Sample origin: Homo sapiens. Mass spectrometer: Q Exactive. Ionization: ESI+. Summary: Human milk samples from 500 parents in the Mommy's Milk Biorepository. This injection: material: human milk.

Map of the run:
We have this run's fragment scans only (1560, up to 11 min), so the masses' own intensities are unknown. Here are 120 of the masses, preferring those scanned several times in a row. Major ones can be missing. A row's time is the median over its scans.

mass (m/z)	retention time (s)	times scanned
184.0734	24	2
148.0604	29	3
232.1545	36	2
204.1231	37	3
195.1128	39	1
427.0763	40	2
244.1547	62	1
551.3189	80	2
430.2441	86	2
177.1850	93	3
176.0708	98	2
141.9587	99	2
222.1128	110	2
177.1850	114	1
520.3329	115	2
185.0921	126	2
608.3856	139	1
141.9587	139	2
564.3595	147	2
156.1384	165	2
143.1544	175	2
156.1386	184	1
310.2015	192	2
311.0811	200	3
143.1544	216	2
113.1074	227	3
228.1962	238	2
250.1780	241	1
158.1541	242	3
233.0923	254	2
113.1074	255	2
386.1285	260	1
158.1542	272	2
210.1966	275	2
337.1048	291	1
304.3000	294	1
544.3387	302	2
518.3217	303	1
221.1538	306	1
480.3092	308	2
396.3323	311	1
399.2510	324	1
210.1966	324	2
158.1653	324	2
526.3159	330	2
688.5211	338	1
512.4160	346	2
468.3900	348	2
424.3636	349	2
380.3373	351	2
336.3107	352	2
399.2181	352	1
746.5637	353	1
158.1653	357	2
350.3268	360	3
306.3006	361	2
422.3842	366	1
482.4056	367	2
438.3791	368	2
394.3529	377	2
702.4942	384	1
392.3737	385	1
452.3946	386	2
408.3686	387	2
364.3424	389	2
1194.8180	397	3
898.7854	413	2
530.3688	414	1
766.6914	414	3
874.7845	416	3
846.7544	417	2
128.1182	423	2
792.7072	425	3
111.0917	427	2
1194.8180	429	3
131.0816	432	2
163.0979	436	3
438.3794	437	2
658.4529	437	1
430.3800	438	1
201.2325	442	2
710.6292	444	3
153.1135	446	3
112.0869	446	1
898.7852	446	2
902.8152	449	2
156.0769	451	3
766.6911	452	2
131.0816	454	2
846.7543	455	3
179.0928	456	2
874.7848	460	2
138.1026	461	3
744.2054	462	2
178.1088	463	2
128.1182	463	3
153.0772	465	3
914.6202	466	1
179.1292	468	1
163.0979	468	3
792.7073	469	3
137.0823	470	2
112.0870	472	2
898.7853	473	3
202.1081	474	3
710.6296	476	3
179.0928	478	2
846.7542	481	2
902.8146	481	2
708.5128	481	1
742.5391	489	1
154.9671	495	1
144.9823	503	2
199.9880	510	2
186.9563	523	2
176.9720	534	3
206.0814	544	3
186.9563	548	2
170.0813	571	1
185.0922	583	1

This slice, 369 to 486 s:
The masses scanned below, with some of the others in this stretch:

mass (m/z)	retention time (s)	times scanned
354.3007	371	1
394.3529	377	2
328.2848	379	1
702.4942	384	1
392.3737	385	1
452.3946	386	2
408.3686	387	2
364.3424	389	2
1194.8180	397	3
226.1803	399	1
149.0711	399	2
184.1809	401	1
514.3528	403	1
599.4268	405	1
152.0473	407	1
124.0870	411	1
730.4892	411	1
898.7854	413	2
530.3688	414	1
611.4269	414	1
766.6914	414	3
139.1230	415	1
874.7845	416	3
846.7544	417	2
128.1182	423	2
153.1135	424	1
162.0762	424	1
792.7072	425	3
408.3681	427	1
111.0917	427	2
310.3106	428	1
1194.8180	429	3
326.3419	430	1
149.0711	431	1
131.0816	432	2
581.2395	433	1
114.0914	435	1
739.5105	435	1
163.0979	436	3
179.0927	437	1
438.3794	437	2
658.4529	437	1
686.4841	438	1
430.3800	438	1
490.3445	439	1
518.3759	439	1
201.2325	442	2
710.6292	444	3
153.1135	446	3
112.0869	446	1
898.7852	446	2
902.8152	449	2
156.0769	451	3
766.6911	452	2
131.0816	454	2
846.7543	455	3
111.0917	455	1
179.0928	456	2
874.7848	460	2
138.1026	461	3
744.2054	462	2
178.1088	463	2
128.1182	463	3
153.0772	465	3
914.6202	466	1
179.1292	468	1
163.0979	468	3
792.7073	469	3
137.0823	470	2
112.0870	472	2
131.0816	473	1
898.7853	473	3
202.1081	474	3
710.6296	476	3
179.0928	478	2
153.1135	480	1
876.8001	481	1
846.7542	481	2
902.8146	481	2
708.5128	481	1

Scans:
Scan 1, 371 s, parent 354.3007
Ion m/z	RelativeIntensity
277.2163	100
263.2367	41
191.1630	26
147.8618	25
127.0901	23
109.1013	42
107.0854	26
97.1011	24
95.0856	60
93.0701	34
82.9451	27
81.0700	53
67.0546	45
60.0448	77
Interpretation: Ion formula C21H40NO3+; adduct and structure open.

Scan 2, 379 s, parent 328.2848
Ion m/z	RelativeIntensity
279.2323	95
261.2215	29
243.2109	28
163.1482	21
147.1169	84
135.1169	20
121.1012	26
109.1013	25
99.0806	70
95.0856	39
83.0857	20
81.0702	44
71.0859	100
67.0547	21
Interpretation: Ion formula C19H38NO3+; adduct and structure open.

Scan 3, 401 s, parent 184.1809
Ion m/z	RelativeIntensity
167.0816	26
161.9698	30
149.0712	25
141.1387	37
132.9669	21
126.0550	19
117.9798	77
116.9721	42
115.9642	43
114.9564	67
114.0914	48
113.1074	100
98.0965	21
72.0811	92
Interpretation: Fragment formulas: 141.1387 C8H17N2+, 113.1074 C6H13N2+, 98.0965 C6H12N+, 72.0811 C4H10N+. Tentative composition C10H22N3+. Much of the strong signal is not assigned to this ion.

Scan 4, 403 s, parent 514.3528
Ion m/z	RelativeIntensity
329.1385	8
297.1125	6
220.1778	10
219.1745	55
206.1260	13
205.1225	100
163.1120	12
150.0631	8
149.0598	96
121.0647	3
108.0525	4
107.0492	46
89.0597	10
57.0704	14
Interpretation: Likely formula C31H44O5 ([M+NH4]+, ion C31H48NO5+).
Possible structures for C31H44O5 [M+NH4]+ (probability):
  Cc1cc(CCC(=O)O)cc(C(C)(C)C)c1OC(=O)CCc1cc(C(C)(C)C)c(O)c(C(C)(C)C)c1 (0.15)
  not listed (0.85)

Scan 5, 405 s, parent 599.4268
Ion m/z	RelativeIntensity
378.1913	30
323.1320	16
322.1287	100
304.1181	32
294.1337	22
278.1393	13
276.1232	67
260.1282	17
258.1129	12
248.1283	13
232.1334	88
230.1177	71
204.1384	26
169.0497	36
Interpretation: By mass alone: 169.0497 C8H9O4+.

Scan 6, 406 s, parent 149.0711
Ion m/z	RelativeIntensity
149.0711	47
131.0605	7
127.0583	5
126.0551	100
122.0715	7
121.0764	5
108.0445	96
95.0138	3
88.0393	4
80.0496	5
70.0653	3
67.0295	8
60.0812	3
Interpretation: Ion formula C8H9N2O+; adduct and structure open.

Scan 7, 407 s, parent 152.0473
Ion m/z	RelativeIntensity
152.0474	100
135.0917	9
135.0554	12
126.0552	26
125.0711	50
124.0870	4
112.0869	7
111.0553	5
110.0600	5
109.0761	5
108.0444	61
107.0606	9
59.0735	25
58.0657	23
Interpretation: Tentative composition C6H11KNO+. This ion alone may not settle the call.

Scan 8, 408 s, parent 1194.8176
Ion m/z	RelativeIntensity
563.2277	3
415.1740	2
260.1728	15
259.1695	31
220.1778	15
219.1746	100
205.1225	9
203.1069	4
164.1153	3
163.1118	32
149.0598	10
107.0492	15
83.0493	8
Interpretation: Assigned ions: 219.1746 C15H23O+, 163.1118 C11H15O+. Likely Antioxidant 1010, CC(C)(C)c1cc(CCC(=O)OCC(COC(=O)CCc2cc(C(C)(C)C)c(O)c(C(C)(C)C)c2)(COC(=O)CCc2cc(C(C)(C)C)c(O)c(C(C)(C)C)c2)COC(=O)CCc2cc(C(C)(C)C)c(O)c(C(C)(C)C)c2)cc(C(C)(C)C)c1O (C73H108O12, [M+NH4]+).
Possible structures for C73H108O12 [M+NH4]+ (probability):
  Antioxidant 1010, CC(C)(C)c1cc(CCC(=O)OCC(COC(=O)CCc2cc(C(C)(C)C)c(O)c(C(C)(C)C)c2)(COC(=O)CCc2cc(C(C)(C)C)c(O)c(C(C)(C)C)c2)COC(=O)CCc2cc(C(C)(C)C)c(O)c(C(C)(C)C)c2)cc(C(C)(C)C)c1O (0.73)
  not listed (0.27)

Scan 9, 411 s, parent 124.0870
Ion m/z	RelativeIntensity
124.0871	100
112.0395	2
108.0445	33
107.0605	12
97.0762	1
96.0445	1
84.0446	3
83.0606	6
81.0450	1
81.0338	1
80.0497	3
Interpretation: Fragments: 107.0605 C6H7N2+, 83.0606 C4H7N2+, 80.0497 C5H6N+. Likely formula C6H9N3 ([M+H]+, ion C6H10N3+).

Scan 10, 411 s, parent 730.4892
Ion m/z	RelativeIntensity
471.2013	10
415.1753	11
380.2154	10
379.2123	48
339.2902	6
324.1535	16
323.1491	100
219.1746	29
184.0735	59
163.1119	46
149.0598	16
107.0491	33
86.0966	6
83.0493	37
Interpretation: By mass alone: 163.1119 C11H15O+, 107.0491 C7H7O+, 86.0966 C5H12N+, 83.0493 C5H7O+.

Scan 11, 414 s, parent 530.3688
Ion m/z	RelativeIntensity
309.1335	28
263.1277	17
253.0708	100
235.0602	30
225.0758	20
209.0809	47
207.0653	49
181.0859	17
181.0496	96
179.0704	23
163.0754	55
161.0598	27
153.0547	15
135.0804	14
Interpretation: Likely formula C28H48O8 ([M+NH4]+, ion C28H52NO8+).

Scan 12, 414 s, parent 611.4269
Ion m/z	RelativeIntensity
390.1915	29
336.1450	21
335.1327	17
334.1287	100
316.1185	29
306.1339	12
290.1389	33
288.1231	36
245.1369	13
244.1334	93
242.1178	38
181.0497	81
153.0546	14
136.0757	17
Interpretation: By mass alone: 153.0546 C8H9O3+, 136.0757 C8H10NO+.

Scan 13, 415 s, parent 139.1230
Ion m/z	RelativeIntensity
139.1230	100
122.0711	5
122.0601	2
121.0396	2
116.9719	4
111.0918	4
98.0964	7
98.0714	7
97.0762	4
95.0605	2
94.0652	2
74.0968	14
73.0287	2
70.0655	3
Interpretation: Tentative composition C8H15N2+.

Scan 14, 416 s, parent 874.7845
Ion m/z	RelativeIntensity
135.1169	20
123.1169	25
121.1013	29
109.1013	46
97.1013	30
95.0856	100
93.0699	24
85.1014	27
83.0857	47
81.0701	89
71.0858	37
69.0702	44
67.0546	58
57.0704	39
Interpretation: Fragments: 95.0856 C7H11+, 83.0857 C6H11+, 81.0701 C6H9+, 67.0546 C5H7+. Tentative composition C55H104NO6+.

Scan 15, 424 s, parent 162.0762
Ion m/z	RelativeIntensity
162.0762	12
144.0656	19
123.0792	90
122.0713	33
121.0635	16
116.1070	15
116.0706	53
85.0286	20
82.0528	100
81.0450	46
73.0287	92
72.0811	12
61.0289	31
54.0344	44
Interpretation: Assigned product ions: 144.0656 C6H10NO3+, 116.0706 C5H10NO2+, 85.0286 C4H5O2+, 73.0287 C3H5O2+, 61.0289 C2H5O2+, 54.0344 C3H4N+. Ion formula C6H12NO4+; adduct and structure open.

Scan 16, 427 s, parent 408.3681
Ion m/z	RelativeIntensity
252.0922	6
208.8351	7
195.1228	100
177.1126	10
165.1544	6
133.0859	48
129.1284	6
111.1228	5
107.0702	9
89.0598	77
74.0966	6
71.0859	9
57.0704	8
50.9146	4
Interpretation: Tentatively 2-[2-[2-(2-tetradecoxyethoxy)ethoxy]ethoxy]ethanol, CCCCCCCCCCCCCCOCCOCCOCCOCCO or a related isomer (C22H46O5, [M+NH4]+).

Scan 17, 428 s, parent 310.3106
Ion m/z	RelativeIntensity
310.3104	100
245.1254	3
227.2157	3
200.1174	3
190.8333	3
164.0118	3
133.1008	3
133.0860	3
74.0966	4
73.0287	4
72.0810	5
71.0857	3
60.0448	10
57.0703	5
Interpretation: Assigned product ions: 72.0810 C4H10N+, 60.0448 C2H6NO+, 57.0703 C4H9+. Likely formula C20H39NO ([M+H]+, ion C20H40NO+).

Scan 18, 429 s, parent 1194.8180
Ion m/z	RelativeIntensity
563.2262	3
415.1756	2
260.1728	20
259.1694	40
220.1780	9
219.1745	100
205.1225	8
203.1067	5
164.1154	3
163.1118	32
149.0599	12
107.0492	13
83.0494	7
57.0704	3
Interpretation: Likely Antioxidant 1010, CC(C)(C)c1cc(CCC(=O)OCC(COC(=O)CCc2cc(C(C)(C)C)c(O)c(C(C)(C)C)c2)(COC(=O)CCc2cc(C(C)(C)C)c(O)c(C(C)(C)C)c2)COC(=O)CCc2cc(C(C)(C)C)c(O)c(C(C)(C)C)c2)cc(C(C)(C)C)c1O (C73H108O12, [M+NH4]+).
Possible structures for C73H108O12 [M+NH4]+ (probability):
  Antioxidant 1010, CC(C)(C)c1cc(CCC(=O)OCC(COC(=O)CCc2cc(C(C)(C)C)c(O)c(C(C)(C)C)c2)(COC(=O)CCc2cc(C(C)(C)C)c(O)c(C(C)(C)C)c2)COC(=O)CCc2cc(C(C)(C)C)c(O)c(C(C)(C)C)c2)cc(C(C)(C)C)c1O (0.73)
  not listed (0.27)

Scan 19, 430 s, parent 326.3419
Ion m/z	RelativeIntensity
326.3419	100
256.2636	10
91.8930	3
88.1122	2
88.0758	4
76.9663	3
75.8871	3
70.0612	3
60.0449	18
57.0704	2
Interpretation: Likely amylamine-C16:0, CCCCCCCCCCCCCCCC(=O)NCCCCC or a close isomer (C21H43NO, [M+H]+).

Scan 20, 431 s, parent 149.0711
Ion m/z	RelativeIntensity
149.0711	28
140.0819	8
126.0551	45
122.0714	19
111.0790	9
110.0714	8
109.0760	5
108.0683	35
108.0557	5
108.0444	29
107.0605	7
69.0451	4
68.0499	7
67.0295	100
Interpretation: Peaks explained: 108.0444 C6H6NO+, 67.0295 C3H3N2+. Likely formula C8H8N2O ([M+H]+, ion C8H9N2O+).
Possible structures for C8H8N2O [M+H]+ (probability):
  3-methylimidazo[1,5-a]pyridin-5-ol, Cc1ncc2cccc(O)n12 (0.14)
  3-methylimidazo[1,5-a]pyridin-1-ol, Cc1nc(O)c2ccccn12 (0.07)
  3-methylimidazo[1,5-a]pyridin-8-ol, Cc1ncc2c(O)cccn12 (0.05)
  not listed (0.74)

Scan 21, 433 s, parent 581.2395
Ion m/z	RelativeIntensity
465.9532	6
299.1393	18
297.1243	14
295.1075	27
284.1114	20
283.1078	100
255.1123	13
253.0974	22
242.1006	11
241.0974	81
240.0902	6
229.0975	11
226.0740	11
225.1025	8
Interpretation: Candidate ion formulas, none certain: C33H33N4O6+ 0.13.

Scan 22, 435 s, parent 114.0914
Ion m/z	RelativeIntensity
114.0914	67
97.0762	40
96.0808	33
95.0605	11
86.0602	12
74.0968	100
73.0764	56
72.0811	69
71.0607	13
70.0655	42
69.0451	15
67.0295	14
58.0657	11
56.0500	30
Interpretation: Likely formula C6H11NO ([M+H]+, ion C6H12NO+).

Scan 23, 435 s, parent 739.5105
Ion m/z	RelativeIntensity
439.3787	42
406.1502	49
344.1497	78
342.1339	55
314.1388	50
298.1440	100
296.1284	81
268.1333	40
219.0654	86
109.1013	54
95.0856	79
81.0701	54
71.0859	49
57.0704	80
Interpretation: By mass alone: 109.1013 C8H13+, 95.0856 C7H11+, 81.0701 C6H9+, 71.0859 C5H11+.

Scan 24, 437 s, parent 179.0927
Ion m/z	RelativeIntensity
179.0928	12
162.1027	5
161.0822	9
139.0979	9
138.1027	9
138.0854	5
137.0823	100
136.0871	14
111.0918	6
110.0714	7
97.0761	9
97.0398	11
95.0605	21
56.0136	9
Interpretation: Likely formula C8H10N4O ([M+H]+, ion C8H11N4O+).
Possible structures for C8H10N4O [M+H]+ (probability):
  N-[(Z)-1-pyrazin-2-ylethylideneamino]acetamide, CC(=O)NN=C(C)c1cnccn1 (0.11)
  not listed (0.89)

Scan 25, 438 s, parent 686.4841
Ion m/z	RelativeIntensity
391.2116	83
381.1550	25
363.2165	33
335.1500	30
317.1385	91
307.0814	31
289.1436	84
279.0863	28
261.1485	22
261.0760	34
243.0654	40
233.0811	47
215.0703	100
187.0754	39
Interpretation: Tentative composition C37H68NO10+. This scan alone may not settle the call.

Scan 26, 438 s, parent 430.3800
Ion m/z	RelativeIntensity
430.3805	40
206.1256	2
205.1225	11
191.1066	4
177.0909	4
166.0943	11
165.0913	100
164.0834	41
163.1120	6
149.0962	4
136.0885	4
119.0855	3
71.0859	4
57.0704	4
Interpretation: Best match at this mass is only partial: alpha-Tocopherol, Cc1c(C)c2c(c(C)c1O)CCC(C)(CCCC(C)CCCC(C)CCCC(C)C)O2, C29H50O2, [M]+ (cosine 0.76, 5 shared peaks). By mass alone: 165.0913 C10H13O2+, 163.1120 C11H15O+.

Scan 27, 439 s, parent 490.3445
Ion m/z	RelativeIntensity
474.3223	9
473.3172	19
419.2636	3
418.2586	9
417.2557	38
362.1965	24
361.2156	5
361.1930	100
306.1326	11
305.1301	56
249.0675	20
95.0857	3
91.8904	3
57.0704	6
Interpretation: Tentative composition C29H49NO3P+. This scan alone may not settle the call.
Possible structures for C29H45O3P [M+NH4]+ (probability):
  bis(2,4-ditert-butylphenyl) methyl phosphite, COP(Oc1ccc(C(C)(C)C)cc1C(C)(C)C)Oc1ccc(C(C)(C)C)cc1C(C)(C)C (0.29)
  CC(C)(C)c1ccc(OP(C)(=O)Oc2ccc(C(C)(C)C)cc2C(C)(C)C)c(C(C)(C)C)c1 (0.08)
  not listed (0.63)

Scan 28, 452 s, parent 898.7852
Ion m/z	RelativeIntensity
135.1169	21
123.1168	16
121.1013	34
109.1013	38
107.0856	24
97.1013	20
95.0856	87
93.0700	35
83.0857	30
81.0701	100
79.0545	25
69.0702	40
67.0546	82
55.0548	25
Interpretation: Ion formula C55H105NNaO6+; adduct and structure open. This ion alone may not settle the call.

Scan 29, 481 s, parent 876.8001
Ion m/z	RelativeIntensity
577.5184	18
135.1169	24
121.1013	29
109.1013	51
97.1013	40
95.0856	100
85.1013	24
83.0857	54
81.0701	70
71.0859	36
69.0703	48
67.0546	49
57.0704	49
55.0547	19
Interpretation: Likely formula C55H102O6 ([M+NH4]+, ion C55H106NO6+).

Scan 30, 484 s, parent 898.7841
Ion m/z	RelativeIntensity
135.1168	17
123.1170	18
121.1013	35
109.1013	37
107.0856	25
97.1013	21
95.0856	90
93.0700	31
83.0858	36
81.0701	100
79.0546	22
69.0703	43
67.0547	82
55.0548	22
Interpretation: Ion formula C55H105NNaO6+; adduct and structure open. This ion alone may not settle the call.

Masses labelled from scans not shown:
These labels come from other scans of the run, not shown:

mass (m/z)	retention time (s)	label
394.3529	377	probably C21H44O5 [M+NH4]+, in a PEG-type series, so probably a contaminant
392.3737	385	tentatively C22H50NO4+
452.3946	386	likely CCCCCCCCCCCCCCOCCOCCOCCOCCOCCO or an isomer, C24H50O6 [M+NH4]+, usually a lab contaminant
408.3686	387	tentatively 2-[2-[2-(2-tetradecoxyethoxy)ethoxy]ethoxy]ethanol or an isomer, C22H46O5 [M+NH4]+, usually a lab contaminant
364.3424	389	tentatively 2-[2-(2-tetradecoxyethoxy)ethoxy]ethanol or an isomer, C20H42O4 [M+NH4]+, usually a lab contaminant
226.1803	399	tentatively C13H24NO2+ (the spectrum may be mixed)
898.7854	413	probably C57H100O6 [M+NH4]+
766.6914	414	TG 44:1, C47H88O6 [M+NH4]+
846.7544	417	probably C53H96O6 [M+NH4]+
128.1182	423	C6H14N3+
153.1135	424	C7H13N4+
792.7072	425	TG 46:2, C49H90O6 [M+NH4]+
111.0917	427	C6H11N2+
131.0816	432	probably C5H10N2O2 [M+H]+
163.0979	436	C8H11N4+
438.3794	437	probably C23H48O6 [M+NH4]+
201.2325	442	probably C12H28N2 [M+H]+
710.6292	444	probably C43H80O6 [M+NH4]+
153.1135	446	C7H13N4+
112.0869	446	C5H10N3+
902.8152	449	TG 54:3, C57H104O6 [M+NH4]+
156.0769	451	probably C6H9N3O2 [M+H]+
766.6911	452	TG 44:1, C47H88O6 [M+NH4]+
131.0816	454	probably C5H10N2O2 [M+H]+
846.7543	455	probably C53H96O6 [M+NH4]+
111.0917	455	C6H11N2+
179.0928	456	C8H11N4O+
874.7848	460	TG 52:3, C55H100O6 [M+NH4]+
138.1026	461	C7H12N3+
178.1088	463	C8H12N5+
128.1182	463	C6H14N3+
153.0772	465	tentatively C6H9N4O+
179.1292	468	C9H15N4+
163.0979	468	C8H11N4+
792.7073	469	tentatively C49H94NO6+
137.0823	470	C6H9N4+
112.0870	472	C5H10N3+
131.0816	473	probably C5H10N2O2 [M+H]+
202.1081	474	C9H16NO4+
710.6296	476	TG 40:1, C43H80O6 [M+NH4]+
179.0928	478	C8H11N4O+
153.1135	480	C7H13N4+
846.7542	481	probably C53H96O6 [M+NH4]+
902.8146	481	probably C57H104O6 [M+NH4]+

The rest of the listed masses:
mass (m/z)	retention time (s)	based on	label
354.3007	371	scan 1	C21H40NO3+
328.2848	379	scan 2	C19H38NO3+
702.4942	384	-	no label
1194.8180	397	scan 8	likely Antioxidant 1010, C73H108O12 [M+NH4]+, usually a lab contaminant
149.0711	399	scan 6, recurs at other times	probably C8H9N2O+ (perhaps background, or a peak's tail)
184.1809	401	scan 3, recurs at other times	tentatively C10H22N3+ (the spectrum may be mixed) (perhaps background, or a peak's tail)
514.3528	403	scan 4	probably C31H44O5 [M+NH4]+
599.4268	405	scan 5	no label
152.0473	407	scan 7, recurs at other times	tentatively C6H11KNO+ (perhaps background, or a peak's tail)
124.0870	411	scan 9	probably C6H9N3 [M+H]+
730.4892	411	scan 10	no label
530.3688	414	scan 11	probably C28H48O8 [M+NH4]+
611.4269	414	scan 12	no label
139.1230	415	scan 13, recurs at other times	tentatively C8H15N2+ (perhaps background, or a peak's tail)
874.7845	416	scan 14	tentatively C55H104NO6+
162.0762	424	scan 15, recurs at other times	probably C6H12NO4+ (perhaps background, or a peak's tail)
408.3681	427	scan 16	tentatively 2-[2-[2-(2-tetradecoxyethoxy)ethoxy]ethoxy]ethanol or an isomer, C22H46O5 [M+NH4]+, usually a lab contaminant
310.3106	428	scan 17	probably C20H39NO [M+H]+
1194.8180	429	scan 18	likely Antioxidant 1010, C73H108O12 [M+NH4]+, usually a lab contaminant
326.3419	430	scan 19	likely amylamine-C16:0 or an isomer, C21H43NO [M+H]+, usually a lab contaminant
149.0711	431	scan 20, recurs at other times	probably C8H8N2O [M+H]+ (perhaps background, or a peak's tail)
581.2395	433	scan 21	no label
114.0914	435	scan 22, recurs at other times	probably C6H11NO [M+H]+ (perhaps background, or a peak's tail)
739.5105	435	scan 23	no label
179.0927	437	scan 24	probably C8H10N4O [M+H]+
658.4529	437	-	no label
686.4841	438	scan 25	tentatively C37H68NO10+
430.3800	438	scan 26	no label
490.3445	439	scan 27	tentatively C29H49NO3P+
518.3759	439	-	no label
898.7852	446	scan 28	probably C55H105NNaO6+
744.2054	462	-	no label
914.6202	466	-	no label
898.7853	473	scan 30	probably C55H105NNaO6+
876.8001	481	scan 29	probably C55H102O6 [M+NH4]+
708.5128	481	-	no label